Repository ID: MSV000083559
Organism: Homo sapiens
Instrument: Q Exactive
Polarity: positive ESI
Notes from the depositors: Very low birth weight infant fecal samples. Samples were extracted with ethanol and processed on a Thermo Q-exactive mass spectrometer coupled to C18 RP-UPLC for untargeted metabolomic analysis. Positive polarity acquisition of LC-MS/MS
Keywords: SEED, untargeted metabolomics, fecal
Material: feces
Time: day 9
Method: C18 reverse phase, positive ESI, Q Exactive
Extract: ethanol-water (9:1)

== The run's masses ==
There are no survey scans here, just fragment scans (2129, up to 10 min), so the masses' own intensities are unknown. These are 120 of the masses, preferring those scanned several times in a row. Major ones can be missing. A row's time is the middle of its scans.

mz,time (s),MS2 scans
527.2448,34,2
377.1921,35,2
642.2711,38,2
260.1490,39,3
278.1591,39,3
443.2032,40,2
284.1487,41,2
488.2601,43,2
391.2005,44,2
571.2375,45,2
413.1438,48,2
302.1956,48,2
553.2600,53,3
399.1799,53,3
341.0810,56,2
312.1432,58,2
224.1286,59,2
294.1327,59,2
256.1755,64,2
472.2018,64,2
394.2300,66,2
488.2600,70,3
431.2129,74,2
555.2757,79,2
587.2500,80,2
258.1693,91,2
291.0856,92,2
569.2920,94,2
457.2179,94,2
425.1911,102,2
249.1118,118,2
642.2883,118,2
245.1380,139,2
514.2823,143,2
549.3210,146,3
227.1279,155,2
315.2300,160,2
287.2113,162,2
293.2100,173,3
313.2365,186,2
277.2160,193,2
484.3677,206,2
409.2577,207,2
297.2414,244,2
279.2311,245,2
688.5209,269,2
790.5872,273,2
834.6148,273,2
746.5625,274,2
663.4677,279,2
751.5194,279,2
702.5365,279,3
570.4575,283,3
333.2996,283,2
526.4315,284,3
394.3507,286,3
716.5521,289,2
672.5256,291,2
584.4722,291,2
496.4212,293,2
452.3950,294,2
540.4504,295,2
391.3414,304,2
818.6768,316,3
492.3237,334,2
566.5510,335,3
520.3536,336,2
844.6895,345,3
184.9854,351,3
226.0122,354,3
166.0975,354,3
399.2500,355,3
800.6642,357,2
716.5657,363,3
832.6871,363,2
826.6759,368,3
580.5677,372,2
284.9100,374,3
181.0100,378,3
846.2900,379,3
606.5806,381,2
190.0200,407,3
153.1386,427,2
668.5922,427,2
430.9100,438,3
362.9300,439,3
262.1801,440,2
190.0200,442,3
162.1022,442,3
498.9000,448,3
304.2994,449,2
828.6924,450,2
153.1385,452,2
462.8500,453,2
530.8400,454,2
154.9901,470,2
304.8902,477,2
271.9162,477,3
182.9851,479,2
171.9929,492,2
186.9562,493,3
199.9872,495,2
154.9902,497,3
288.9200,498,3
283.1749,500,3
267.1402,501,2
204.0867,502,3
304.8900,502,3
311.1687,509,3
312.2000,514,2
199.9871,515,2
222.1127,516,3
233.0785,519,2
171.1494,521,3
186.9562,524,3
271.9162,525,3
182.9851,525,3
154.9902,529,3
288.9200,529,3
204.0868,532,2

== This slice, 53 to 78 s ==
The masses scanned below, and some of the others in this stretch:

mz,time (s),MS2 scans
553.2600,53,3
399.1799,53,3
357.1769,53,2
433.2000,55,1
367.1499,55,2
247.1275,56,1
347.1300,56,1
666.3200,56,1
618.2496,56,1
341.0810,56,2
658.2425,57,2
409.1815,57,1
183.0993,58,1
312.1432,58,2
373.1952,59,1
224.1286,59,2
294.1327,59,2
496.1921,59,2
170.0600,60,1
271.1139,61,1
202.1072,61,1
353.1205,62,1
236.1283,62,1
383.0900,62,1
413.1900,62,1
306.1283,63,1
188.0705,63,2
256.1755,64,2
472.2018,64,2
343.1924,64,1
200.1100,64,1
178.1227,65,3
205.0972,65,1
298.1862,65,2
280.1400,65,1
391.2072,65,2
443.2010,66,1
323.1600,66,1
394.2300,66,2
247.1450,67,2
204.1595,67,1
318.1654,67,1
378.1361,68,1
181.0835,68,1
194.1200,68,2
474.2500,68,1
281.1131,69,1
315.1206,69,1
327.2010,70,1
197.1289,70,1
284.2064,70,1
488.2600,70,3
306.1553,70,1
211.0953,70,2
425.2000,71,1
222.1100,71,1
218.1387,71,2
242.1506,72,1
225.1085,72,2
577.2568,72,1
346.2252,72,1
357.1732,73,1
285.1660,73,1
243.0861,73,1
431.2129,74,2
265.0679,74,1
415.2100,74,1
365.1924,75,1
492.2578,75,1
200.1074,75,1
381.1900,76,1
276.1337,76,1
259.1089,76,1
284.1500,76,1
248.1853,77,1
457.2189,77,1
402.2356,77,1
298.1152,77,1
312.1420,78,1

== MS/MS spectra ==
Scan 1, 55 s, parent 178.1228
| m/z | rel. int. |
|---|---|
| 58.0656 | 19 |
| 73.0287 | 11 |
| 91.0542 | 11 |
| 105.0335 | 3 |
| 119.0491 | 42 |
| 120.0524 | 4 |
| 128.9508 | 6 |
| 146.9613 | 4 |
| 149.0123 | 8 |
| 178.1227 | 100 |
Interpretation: Likely formula C11H16NO ([M]+, ion C11H16NO+).
Candidates for C11H16NO [M]+, with the chance of each: 0.52 trimethyl(phenacyl)azanium, C[N+](C)(C)CC(=O)c1ccccc1; 0.48 not listed
Peak assignments: 58.0656 C3H8N+; 91.0542 C7H7+ (loss of C4H9NO); 105.0335 C7H5O+ (loss of C4H11N); 119.0491 C8H7O+ (loss of C3H9N); 178.1227 C11H16NO+ (precursor)

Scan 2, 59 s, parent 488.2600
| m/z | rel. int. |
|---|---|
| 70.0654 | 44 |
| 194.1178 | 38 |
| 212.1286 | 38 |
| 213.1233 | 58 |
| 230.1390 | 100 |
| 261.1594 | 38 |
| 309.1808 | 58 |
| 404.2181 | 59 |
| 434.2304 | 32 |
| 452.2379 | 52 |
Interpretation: Likely formula C22H37N3O9 ([M+H]+, ion C22H38N3O9+). A better scan would help confirm this.
Peak assignments: 70.0654 C4H8N+; 194.1178 C11H16NO2+; 212.1286 C11H18NO3+; 213.1233 C10H17N2O3+; 230.1390 C11H20NO4+; 261.1594 C15H21N2O2+; 309.1808 C16H25N2O4+; 404.2181 C21H30N3O5+; 434.2304 C22H32N3O6+ (loss of 3 H2O); 452.2379 C22H34N3O7+ (loss of 2 H2O)

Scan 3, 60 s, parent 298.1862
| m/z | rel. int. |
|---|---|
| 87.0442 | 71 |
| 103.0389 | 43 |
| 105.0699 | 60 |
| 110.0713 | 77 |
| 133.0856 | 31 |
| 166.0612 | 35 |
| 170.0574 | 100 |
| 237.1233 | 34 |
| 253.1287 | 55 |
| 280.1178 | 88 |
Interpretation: Ion formula C12H28NO7+; adduct and structure open. A better scan would help confirm this.

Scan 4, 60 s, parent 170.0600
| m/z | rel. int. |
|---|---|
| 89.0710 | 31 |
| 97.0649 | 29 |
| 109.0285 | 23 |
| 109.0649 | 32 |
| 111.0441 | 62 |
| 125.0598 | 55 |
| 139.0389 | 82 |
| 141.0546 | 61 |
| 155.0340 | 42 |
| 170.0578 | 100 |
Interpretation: Small ions: 89.0710 C3H9N2O+. Formula: undetermined. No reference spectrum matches.

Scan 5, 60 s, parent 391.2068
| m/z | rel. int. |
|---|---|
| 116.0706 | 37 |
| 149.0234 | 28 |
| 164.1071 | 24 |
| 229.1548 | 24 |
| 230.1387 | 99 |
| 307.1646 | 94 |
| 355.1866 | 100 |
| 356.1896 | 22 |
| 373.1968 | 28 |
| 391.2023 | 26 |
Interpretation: Likely formula C17H30N2O8 ([M+H]+, ion C17H31N2O8+). Likely class: Carboxylic acids and derivatives.
Candidates for C17H30N2O8 [M+H]+, with the chance of each: 0.15 CC(C)CC(NCC(=O)C(O)C(O)C(O)CO)C(=O)N1CCCC1C(=O)O (in silico); 0.85 not listed
Peak assignments: 116.0706 C5H10NO2+; 149.0234 C8H5O3+; 164.1071 C10H14NO+; 229.1548 C11H21N2O3+; 230.1387 C11H20NO4+; 307.1646 C16H23N2O4+; 355.1866 C17H27N2O6+ (loss of 2 H2O); 373.1968 C17H29N2O7+ (loss of H2O)

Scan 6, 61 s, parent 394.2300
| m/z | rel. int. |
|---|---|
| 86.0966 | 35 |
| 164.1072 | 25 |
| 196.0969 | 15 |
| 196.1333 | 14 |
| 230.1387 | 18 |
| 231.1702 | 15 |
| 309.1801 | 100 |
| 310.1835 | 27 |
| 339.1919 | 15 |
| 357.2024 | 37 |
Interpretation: Small ions: 86.0966 C5H12N+. Often a marker: 86.0966 (leucine or isoleucine immonium); isomers are possible. Formula: undetermined. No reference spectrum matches.

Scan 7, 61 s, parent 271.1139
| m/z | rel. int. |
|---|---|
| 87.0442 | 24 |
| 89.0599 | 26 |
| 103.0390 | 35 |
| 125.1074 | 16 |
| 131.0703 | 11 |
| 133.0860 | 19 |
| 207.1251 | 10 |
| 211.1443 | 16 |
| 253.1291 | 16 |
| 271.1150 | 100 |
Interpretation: Reads as magnesium adduct ion (MgC13H20O3Na+).

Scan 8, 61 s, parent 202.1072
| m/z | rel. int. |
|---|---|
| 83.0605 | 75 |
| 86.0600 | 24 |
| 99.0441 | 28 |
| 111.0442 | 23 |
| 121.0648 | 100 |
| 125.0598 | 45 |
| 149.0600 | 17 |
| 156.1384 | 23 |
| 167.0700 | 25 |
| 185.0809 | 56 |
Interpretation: Ion formula C9H16NO4+; adduct and structure open. A better scan would help confirm this.
Peak assignments: 99.0441 C5H7O2+; 111.0442 C6H7O2+ (loss of C3H9NO2); 121.0648 C8H9O+; 125.0598 C7H9O2+ (loss of C2H7NO2); 149.0600 C9H9O2+ (loss of 2 H2O + NH3); 167.0700 C9H11O3+ (loss of H2O + NH3); 185.0809 C9H13O4+ (loss of NH3)

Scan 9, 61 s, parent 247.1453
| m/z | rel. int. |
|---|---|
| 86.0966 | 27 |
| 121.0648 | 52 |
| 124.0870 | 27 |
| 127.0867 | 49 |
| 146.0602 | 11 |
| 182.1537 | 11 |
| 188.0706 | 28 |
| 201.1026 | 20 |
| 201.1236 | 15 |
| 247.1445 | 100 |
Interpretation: Neutral losses: C2H6O to 201.1026. Small ions: 86.0966 C5H12N+. Often a marker: 86.0966 (leucine or isoleucine immonium); isomers are possible. Formula: undetermined. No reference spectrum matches.

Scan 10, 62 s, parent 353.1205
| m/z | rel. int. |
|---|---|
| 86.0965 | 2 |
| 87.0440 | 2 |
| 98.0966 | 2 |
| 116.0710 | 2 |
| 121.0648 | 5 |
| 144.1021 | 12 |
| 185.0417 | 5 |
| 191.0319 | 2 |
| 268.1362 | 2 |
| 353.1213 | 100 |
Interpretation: Small ions: 116.0710 C5H10NO2+, 98.0966 C6H12N+, 87.0440 C4H7O2+, 86.0965 C5H12N+. Often a marker: 86.0965 (leucine or isoleucine immonium); isomers are possible. Formula: undetermined. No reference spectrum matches.

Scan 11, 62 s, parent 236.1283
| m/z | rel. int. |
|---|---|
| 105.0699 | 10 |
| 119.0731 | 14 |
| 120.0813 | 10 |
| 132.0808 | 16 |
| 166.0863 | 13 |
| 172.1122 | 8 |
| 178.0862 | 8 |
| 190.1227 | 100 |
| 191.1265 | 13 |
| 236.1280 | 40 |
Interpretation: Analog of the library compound (O=C(O)C(Cc1ccccc1)NCC(O)C(O)CO); mass difference -34.0055, -H2O2. (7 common, 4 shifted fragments) That gives C13H17NO3 ([M+H]+). Treat the relationship as a lead only.
Peak assignments: 105.0699 C8H9+; 120.0813 C8H10N+; 132.0808 C9H10N+; 166.0863 C9H12NO2+ (loss of C4H6O); 172.1122 C12H14N+ (loss of CH2O2 + H2O); 178.0862 C10H12NO2+ (loss of C3H6O); 190.1227 C12H16NO+ (loss of CH2O2); 236.1280 C13H18NO3+ (precursor)

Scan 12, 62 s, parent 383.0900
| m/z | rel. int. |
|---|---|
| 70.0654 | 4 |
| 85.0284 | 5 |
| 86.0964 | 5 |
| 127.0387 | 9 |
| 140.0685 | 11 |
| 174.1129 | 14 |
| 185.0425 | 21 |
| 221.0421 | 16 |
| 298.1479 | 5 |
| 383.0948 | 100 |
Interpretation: Small ions: 174.1129 C8H16NO3+, 86.0964 C5H12N+, 85.0284 C4H5O2+, 70.0654 C4H8N+. Often a marker: 86.0964 (leucine or isoleucine immonium), 70.0654 (proline immonium); isomers are possible. Formula candidates: C16H19N2O7S+, score 0.24. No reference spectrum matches.

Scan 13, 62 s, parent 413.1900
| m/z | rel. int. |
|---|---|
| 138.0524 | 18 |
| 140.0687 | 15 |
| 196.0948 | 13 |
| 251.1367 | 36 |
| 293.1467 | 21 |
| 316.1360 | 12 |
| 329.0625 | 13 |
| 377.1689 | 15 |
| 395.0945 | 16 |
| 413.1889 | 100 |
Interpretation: Elutes with scan 5, and together they fit one molecule, C17H30N2O8, as [M+H]+ there and [M+Na]+ here. So this ion is probably C17H30N2NaO8+.
Peak assignments: 138.0524 C5H9NNaO2+; 140.0687 C5H11NNaO2+; 196.0948 C8H15NNaO3+; 251.1367 C11H20N2NaO3+; 293.1467 C13H22N2NaO4+; 316.1360 C12H23NNaO7+ (loss of C5H7NO); 413.1889 C17H30N2NaO8+ (precursor)

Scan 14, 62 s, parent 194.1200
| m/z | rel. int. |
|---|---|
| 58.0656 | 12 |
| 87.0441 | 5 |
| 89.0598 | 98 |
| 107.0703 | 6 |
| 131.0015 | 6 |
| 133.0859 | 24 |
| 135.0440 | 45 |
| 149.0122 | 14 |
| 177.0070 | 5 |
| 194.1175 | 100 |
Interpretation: Likely formula C11H15NO2 ([M+H]+, ion C11H16NO2+).
Peak assignments: 58.0656 C3H8N+; 87.0441 C4H7O2+; 135.0440 C8H7O2+ (loss of C3H9N); 194.1175 C11H16NO2+ (precursor)

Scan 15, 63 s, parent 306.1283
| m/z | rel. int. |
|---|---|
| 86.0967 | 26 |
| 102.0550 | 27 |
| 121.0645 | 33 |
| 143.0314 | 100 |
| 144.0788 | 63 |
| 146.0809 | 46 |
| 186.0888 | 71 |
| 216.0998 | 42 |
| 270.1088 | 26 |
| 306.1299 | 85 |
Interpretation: Small ions: 146.0809 C6H12NO3+, 102.0550 C4H8NO2+, 86.0967 C5H12N+. Often a marker: 86.0967 (leucine or isoleucine immonium); isomers are possible. Formula: undetermined. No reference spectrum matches.

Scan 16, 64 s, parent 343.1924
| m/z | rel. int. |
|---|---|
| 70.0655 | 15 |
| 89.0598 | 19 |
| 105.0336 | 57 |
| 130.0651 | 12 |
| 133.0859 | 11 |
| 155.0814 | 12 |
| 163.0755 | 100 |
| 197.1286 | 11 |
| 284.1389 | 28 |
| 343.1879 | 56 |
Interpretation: Small ions: 130.0651 C9H8N+, 89.0598 C4H9O2+, 70.0655 C4H8N+. Often a marker: 89.0598 (polyethylene glycol unit), 70.0655 (proline immonium); isomers are possible. Formula: undetermined. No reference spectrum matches.

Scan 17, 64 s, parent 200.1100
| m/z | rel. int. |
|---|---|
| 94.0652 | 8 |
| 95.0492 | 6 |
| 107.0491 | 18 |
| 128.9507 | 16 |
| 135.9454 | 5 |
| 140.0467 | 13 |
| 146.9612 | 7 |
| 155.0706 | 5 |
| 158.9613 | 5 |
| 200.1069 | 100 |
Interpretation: Small ions: 94.0652 C6H8N+. Formula: undetermined. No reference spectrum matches.

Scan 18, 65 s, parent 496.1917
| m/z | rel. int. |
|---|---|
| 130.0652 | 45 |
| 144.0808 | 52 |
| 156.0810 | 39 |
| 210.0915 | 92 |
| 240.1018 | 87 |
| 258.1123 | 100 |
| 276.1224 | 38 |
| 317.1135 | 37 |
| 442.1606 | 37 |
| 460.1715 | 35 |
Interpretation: Likely formula C22H29N3O10 ([M+H]+, ion C22H30N3O10+). Likely class: Carboxylic acids and derivatives.
Peak assignments: 130.0652 C9H8N+; 144.0808 C10H10N+; 156.0810 C11H10N+; 210.0915 C14H12NO+; 240.1018 C15H14NO2+; 258.1123 C15H16NO3+; 276.1224 C15H18NO4+; 317.1135 C16H17N2O5+; 442.1606 C22H24N3O7+ (loss of 3 H2O); 460.1715 C22H26N3O8+ (loss of 2 H2O)

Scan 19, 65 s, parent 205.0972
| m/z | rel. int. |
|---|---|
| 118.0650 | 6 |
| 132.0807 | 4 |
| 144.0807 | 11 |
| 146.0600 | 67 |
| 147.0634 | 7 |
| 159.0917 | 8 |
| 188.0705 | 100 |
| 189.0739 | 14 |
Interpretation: [M+H]+, C11H12N2O2, NC(Cc1c[nH]c2ccccc12)C(=O)O, Tryptophan [level 2] Alternative with the same formula: O=C(O)CNCc1c[nH]c2ccccc12. Class: Organoheterocyclic compounds / Indoles and derivatives.
Peak assignments: 118.0650 C8H8N+ (loss of C3H5NO2); 132.0807 C9H10N+ (loss of C2H3NO2); 144.0807 C10H10N+ (loss of CH3NO2); 146.0600 C9H8NO+ (loss of C2H5NO); 159.0917 C10H11N2+ (loss of CH2O2); 188.0705 C11H10NO2+ (loss of NH3)

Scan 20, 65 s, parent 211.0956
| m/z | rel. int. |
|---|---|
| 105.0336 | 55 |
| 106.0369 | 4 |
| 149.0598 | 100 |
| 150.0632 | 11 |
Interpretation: Tentatively 2-(2-Hydroxyethoxy)ethyl benzoate, O=C(OCCOCCO)c1ccccc1 or a related isomer (C11H14O4, [M+H]+). Likely class: Benzene and substituted derivatives.
Candidates for C11H14O4 [M+H]+, with the chance of each: 0.44 2-(2-Hydroxyethoxy)ethyl benzoate, O=C(OCCOCCO)c1ccccc1; 0.56 not listed
Peak assignments: 105.0336 C7H5O+; 149.0598 C9H9O2+ (loss of C2H6O2)

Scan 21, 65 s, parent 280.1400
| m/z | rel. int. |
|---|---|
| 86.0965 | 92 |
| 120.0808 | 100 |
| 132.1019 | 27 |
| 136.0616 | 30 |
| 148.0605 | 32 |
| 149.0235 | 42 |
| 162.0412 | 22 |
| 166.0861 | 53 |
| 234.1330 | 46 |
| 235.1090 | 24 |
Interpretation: Formula candidates: C11H22NO7+, score 0.58. Top candidate: [M+H]+ of C11H21NO7. Assuming C11H22NO7+: peaks explained: 234.1330 C10H20NO5+, 166.0861 C9H12NO2+, 149.0235 C8H5O3+, 148.0605 C5H10NO4+, 132.1019 C6H14NO2+, 120.0808 C8H10N+, 86.0965 C5H12N+. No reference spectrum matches.

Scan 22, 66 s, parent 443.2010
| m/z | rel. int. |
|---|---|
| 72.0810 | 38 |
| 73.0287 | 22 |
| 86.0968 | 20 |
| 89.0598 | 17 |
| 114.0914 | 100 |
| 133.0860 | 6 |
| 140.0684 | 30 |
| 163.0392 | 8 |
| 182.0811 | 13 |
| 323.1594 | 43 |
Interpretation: Small ions: 89.0598 C4H9O2+, 86.0968 C5H12N+, 73.0287 C3H5O2+, 72.0810 C4H10N+. Often a marker: 89.0598 (polyethylene glycol unit), 86.0968 (leucine or isoleucine immonium); isomers are possible. Formula candidates: C20H31N2O9+, score 0.12. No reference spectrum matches.

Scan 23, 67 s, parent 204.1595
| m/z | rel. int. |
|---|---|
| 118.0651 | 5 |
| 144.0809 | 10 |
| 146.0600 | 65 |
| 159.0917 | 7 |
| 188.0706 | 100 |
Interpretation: Ion formula probably C10H22NO3+. A better scan would help confirm this. Much of the strong signal is not assigned to this ion.

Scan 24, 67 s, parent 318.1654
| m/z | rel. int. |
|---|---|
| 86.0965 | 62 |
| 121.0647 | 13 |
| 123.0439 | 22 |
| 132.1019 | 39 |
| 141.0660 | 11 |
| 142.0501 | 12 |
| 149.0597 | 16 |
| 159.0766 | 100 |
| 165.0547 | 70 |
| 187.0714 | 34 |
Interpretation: Likely formula C13H23N3O6 ([M+H]+, ion C13H24N3O6+).
Candidates for C13H23N3O6 [M+H]+, with the chance of each: 0.15 Asp-Ala-Ile, CCC(C)C(NC(=O)C(C)NC(=O)C(N)CC(=O)O)C(=O)O; 0.10 Gly-Glu-Ile, CCC(C)C(NC(=O)C(CCC(=O)O)NC(=O)CN)C(=O)O; 0.09 Gly-Glu-Leu, CC(C)CC(NC(=O)C(CCC(=O)O)NC(=O)CN)C(=O)O; 0.06 Ala-Asp-Leu, CC(C)CC(NC(=O)C(CC(=O)O)NC(=O)C(C)N)C(=O)O; 0.05 Ala-Asp-Ile, CCC(C)C(NC(=O)C(CC(=O)O)NC(=O)C(C)N)C(=O)O; 0.55 not listed
Peak assignments: 86.0965 C5H12N+; 121.0647 C8H9O+; 123.0439 C7H7O2+; 132.1019 C6H14NO2+; 141.0660 C6H9N2O2+; 142.0501 C6H8NO3+; 149.0597 C9H9O2+; 159.0766 C6H11N2O3+; 165.0547 C9H9O3+; 187.0714 C7H11N2O4+

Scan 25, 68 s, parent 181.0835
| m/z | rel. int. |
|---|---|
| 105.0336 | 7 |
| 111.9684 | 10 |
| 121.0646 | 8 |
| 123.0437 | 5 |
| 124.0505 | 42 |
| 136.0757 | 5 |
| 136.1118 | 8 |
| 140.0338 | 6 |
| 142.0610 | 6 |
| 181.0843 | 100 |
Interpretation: Ion formula probably C8H14NaO3+. A better scan would help confirm this.
Peak assignments: 121.0646 C8H9O+; 181.0843 C8H14NaO3+ (precursor)

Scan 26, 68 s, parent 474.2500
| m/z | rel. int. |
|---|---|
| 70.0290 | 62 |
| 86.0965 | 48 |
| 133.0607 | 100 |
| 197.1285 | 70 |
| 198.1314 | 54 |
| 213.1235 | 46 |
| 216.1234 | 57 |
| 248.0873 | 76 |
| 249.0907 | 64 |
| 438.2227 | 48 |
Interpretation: Small ions: 86.0965 C5H12N+, 70.0290 C3H4NO+. Often a marker: 86.0965 (leucine or isoleucine immonium); isomers are possible. Formula: undetermined. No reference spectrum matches.

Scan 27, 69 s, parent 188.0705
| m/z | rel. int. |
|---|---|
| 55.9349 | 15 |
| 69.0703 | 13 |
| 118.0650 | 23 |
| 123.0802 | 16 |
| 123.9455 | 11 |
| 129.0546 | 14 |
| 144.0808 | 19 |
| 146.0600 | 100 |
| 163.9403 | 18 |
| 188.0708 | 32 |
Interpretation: Elutes with scan 19, and together they fit one molecule, C11H12N2O2, as [M+H]+ there and [M+H-NH3]+ here. That would make the ion C11H10NO2+.
Peak assignments: 118.0650 C8H8N+ (loss of C3H2O2); 144.0808 C10H10N+ (loss of CO2); 146.0600 C9H8NO+ (loss of C2H2O); 188.0708 C11H10NO2+ (precursor)

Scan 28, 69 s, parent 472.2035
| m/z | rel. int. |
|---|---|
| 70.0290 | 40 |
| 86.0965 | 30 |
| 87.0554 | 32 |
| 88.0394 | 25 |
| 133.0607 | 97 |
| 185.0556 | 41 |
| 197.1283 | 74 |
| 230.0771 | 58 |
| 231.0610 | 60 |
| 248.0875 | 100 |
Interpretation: Likely formula C19H29N5O9 ([M+H]+, ion C19H30N5O9+).
Peak assignments: 70.0290 C3H4NO+; 86.0965 C5H12N+; 87.0554 C3H7N2O+; 88.0394 C3H6NO2+; 133.0607 C4H9N2O3+; 185.0556 C7H9N2O4+; 197.1283 C10H17N2O2+; 230.0771 C8H12N3O5+; 231.0610 C8H11N2O6+; 248.0875 C8H14N3O6+

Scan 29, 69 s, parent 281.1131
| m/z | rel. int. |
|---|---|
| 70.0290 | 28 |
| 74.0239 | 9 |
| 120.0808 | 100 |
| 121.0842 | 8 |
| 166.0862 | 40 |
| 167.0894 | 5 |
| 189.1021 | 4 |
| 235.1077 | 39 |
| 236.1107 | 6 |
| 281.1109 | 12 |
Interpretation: Tentatively beta-aspartyl-phenylalanine, NC(CC(=O)NC(Cc1ccccc1)C(=O)O)C(=O)O (C13H16N2O5, [M+H]+).
Candidates for C13H16N2O5 [M+H]+, with the chance of each: 0.62 beta-aspartyl-phenylalanine, NC(CC(=O)NC(Cc1ccccc1)C(=O)O)C(=O)O; 0.05 Asp-Phe, NC(CC(=O)O)C(=O)NC(Cc1ccccc1)C(=O)O; 0.33 not listed
Peak assignments: 70.0290 C3H4NO+; 74.0239 C2H4NO2+; 120.0808 C8H10N+; 166.0862 C9H12NO2+; 189.1021 C11H13N2O+ (loss of C2H4O4); 235.1077 C12H15N2O3+ (loss of CH2O2); 281.1109 C13H17N2O5+ (precursor)

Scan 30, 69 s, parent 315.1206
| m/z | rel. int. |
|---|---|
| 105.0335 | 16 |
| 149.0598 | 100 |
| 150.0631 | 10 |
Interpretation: [M+H]+ of C18H18O5, probably Diethylene glycol dibenzoate, O=C(OCCOCCOC(=O)c1ccccc1)c1ccccc1.
Candidates for C18H18O5 [M+H]+, with the chance of each: 0.84 Diethylene glycol dibenzoate, O=C(OCCOCCOC(=O)c1ccccc1)c1ccccc1; 0.16 not listed
Peak assignments: 105.0335 C7H5O+ benzoyl; 149.0598 C9H9O2+ (piece *CCOC(=O)c1ccccc1)

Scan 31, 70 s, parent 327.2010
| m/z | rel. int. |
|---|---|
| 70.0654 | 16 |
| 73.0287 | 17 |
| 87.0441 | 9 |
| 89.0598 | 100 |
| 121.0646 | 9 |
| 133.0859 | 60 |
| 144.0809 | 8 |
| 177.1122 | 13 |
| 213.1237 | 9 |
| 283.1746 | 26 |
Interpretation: Small ions: 89.0598 C4H9O2+, 87.0441 C4H7O2+, 73.0287 C3H5O2+, 70.0654 C4H8N+. Often a marker: 89.0598 (polyethylene glycol unit), 70.0654 (proline immonium); isomers are possible. Formula: undetermined. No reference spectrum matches.

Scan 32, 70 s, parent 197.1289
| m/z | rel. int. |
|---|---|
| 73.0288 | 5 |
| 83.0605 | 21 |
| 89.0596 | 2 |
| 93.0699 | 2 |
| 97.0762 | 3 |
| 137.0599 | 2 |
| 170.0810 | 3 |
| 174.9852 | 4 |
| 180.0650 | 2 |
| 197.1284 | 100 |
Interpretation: Ion formula probably C10H17N2O2+. Possibly formed in the source.
Peak assignments: 73.0288 C3H5O2+; 83.0605 C4H7N2+; 93.0699 C7H9+; 97.0762 C5H9N2+; 137.0599 C8H9O2+ (loss of C2H8N2); 197.1284 C10H17N2O2+ (precursor)

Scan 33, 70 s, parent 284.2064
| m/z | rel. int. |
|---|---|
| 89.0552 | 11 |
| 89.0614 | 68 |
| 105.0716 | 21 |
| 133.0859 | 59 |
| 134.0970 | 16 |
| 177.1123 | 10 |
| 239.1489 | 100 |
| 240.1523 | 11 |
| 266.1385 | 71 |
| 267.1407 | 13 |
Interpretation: Ion formula C12H30NO6+; adduct and structure open. A better scan would help confirm this. Much of the strong signal is not assigned to this ion.

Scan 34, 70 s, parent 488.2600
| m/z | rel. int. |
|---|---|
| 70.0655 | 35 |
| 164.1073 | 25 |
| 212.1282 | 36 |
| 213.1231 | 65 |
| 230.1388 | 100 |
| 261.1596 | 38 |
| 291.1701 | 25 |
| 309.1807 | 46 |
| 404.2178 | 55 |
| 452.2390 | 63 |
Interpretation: Likely formula C22H37N3O9 ([M+H]+, ion C22H38N3O9+).
Candidates for C22H37N3O9 [M+H]+, with the chance of each: 0.09 CC(C)CC(NCC(=O)C(O)C(O)C(O)CO)C(=O)N1CCCC1C(=O)N1CCCC1C(=O)O (in silico); 0.05 CCC(C)C(NCC(=O)C(O)C(O)C(O)CO)C(=O)N1CCCC1C(=O)N1CCCC1C(=O)O (in silico); 0.86 not listed
Peak assignments: 70.0655 C4H8N+; 164.1073 C10H14NO+; 212.1282 C11H18NO3+; 213.1231 C10H17N2O3+; 230.1388 C11H20NO4+; 261.1596 C15H21N2O2+; 291.1701 C16H23N2O3+; 309.1807 C16H25N2O4+; 404.2178 C21H30N3O5+; 452.2390 C22H34N3O7+ (loss of 2 H2O)

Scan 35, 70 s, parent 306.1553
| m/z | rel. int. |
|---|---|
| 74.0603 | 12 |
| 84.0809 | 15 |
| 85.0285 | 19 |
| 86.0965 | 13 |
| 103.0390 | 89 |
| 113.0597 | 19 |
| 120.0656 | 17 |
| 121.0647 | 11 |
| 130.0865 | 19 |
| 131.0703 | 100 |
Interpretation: Ion formula probably C13H24NO7+.
Peak assignments: 74.0603 C3H8NO+; 84.0809 C5H10N+; 85.0285 C4H5O2+; 86.0965 C5H12N+; 103.0390 C4H7O3+; 113.0597 C6H9O2+; 120.0656 C4H10NO3+; 121.0647 C8H9O+; 130.0865 C6H12NO2+; 131.0703 C6H11O3+

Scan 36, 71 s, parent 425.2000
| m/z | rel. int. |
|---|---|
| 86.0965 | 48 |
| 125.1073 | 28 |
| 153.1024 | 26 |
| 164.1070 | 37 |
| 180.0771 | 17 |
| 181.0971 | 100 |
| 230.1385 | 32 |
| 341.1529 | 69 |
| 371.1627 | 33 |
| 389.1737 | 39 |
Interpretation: Small ions: 125.1073 C7H13N2+, 86.0965 C5H12N+. Often a marker: 86.0965 (leucine or isoleucine immonium); isomers are possible. Formula: undetermined. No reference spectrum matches.

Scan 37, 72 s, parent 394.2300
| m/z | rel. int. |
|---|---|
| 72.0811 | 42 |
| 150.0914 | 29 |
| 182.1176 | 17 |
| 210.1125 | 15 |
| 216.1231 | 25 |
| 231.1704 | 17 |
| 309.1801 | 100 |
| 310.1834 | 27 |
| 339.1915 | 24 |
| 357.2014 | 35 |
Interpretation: Small ions: 72.0811 C4H10N+. Formula: undetermined. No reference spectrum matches.

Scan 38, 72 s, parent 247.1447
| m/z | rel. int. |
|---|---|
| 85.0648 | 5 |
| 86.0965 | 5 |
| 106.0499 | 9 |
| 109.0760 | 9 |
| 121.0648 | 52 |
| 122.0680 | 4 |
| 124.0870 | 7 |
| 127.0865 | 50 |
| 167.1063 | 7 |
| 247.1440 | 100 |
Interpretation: Ion formula C14H19N2O2+; adduct and structure open.
Peak assignments: 85.0648 C5H9O+; 86.0965 C5H12N+; 109.0760 C6H9N2+; 121.0648 C8H9O+; 127.0865 C6H11N2O+; 167.1063 C10H15O2+ (loss of C4H4N2); 247.1440 C14H19N2O2+ (precursor)

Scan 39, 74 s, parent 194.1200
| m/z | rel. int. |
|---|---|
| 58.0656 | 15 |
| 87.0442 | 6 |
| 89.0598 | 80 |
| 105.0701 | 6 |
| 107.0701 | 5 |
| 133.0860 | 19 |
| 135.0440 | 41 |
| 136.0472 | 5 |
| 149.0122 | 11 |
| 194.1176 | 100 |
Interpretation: Likely formula C11H15NO2 ([M+H]+, ion C11H16NO2+).
Peak assignments: 58.0656 C3H8N+; 87.0442 C4H7O2+; 105.0701 C8H9+ (loss of C3H7NO2); 135.0440 C8H7O2+ (loss of C3H9N); 194.1176 C11H16NO2+ (precursor)

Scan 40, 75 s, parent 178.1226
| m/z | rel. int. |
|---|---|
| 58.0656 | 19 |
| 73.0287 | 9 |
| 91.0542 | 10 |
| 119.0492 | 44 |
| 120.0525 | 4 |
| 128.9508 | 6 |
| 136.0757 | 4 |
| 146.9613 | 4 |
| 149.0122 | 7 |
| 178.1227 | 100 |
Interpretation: Tentatively trimethyl(phenacyl)azanium, C[N+](C)(C)CC(=O)c1ccccc1 or a related isomer (C11H16NO, [M]+).
Candidates for C11H16NO [M]+, with the chance of each: 0.26 trimethyl(phenacyl)azanium, C[N+](C)(C)CC(=O)c1ccccc1; 0.74 not listed
Peak assignments: 58.0656 C3H8N+; 91.0542 C7H7+ (loss of C4H9NO); 119.0492 C8H7O+ (loss of C3H9N); 136.0757 C8H10NO+ (loss of C3H6); 178.1227 C11H16NO+ (precursor)

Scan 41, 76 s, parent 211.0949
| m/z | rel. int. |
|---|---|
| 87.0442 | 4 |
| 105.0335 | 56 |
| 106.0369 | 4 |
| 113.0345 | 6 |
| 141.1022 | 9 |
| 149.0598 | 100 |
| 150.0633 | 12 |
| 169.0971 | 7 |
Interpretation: Tentatively 2-(2-Hydroxyethoxy)ethyl benzoate, O=C(OCCOCCO)c1ccccc1 or a related isomer (C11H14O4, [M+H]+). Likely class: Benzene and substituted derivatives.
Candidates for C11H14O4 [M+H]+, with the chance of each: 0.43 2-(2-Hydroxyethoxy)ethyl benzoate, O=C(OCCOCCO)c1ccccc1; 0.57 not listed
Peak assignments: 87.0442 C4H7O2+; 105.0335 C7H5O+; 149.0598 C9H9O2+ (loss of C2H6O2)

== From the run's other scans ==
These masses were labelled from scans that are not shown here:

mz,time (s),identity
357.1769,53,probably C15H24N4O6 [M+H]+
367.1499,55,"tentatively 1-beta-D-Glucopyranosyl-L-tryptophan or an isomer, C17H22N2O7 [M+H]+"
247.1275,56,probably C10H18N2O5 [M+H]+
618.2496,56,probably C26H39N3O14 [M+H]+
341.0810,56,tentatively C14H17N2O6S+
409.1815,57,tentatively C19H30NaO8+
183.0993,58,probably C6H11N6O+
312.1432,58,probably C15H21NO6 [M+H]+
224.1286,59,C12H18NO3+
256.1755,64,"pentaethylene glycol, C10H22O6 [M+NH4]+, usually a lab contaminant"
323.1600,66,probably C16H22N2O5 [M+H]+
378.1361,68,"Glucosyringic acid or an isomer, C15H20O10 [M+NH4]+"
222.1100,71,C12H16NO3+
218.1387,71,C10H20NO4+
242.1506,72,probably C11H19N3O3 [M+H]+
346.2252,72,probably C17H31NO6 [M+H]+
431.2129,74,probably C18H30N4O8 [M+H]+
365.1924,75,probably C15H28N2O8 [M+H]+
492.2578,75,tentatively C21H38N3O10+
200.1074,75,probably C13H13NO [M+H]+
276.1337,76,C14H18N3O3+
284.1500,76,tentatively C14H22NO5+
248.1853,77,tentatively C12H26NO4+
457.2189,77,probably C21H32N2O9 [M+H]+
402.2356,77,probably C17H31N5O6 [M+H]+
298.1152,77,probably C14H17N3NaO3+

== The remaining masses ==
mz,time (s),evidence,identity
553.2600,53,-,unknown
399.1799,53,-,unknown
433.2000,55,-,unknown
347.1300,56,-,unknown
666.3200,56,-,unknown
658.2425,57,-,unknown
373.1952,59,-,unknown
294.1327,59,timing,probably [M+H-H2O]+ of the molecule that gives 312.1432 (C15H21NO6)
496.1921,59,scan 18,probably C22H29N3O10 [M+H]+
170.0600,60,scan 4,unknown
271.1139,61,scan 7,probably a magnesium adduct ion
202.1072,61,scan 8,probably C9H16NO4+
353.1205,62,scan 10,unknown
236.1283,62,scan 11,probably C13H17NO3 [M+H]+
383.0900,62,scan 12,unknown
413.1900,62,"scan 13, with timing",probably [M+Na]+ of the molecule that gives 391.2072 (C17H30N2O8)
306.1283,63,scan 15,unknown
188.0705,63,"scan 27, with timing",probably [M+H-NH3]+ of the molecule that gives 205.0972 (putatively Tryptophan or an isomer)
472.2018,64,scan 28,probably C19H29N5O9 [M+H]+
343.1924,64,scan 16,unknown
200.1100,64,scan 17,unknown
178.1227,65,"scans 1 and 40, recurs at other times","tentatively trimethyl(phenacyl)azanium or an isomer, C11H16NO [M]+ (perhaps background, or a peak's tail)"
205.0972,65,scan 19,"putatively Tryptophan or an isomer, C11H12N2O2 [M+H]+"
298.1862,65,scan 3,probably C12H28NO7+
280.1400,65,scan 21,unknown
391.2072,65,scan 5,probably C17H30N2O8 [M+H]+
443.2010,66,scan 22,unknown
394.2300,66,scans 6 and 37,unknown
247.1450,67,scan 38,C14H19N2O2+
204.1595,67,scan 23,tentatively C10H22NO3+ (the spectrum may be mixed)
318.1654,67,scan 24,probably C13H23N3O6 [M+H]+
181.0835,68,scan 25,tentatively C8H14NaO3+
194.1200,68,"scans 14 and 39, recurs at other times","probably C11H15NO2 [M+H]+ (perhaps background, or a peak's tail)"
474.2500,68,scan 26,unknown
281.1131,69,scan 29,"tentatively beta-aspartyl-phenylalanine, C13H16N2O5 [M+H]+"
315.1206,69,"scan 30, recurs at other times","likely Diethylene glycol dibenzoate, C18H18O5 [M+H]+, usually a lab contaminant (perhaps background, or a peak's tail)"
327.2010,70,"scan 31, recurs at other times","unknown (perhaps background, or a peak's tail)"
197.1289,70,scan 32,tentatively C10H17N2O2+
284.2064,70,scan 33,probably C12H30NO6+ (the spectrum may be mixed)
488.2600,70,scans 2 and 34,probably C22H37N3O9 [M+H]+
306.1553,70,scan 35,tentatively C13H24NO7+
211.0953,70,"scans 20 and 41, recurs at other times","tentatively 2-(2-Hydroxyethoxy)ethyl benzoate or an isomer, C11H14O4 [M+H]+, usually a lab contaminant (perhaps background, or a peak's tail)"
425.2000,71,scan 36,unknown
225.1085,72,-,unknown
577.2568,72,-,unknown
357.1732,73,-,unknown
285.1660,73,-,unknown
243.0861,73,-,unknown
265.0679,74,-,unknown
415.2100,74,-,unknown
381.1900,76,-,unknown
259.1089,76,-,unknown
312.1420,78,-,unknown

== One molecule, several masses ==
- At 58 s, 2 masses probably come from one molecule, C15H21NO6: 312.1432 [M+H]+ and 294.1327 [M+H-H2O]+.
- At 65 s, 2 masses probably come from one molecule, putatively Tryptophan or an isomer (C11H12N2O2): 205.0972 [M+H]+ and 188.0705 [M+H-NH3]+.
- At 65 s, 2 masses probably come from one molecule, C17H30N2O8: 391.2072 [M+H]+ and 413.1900 [M+Na]+.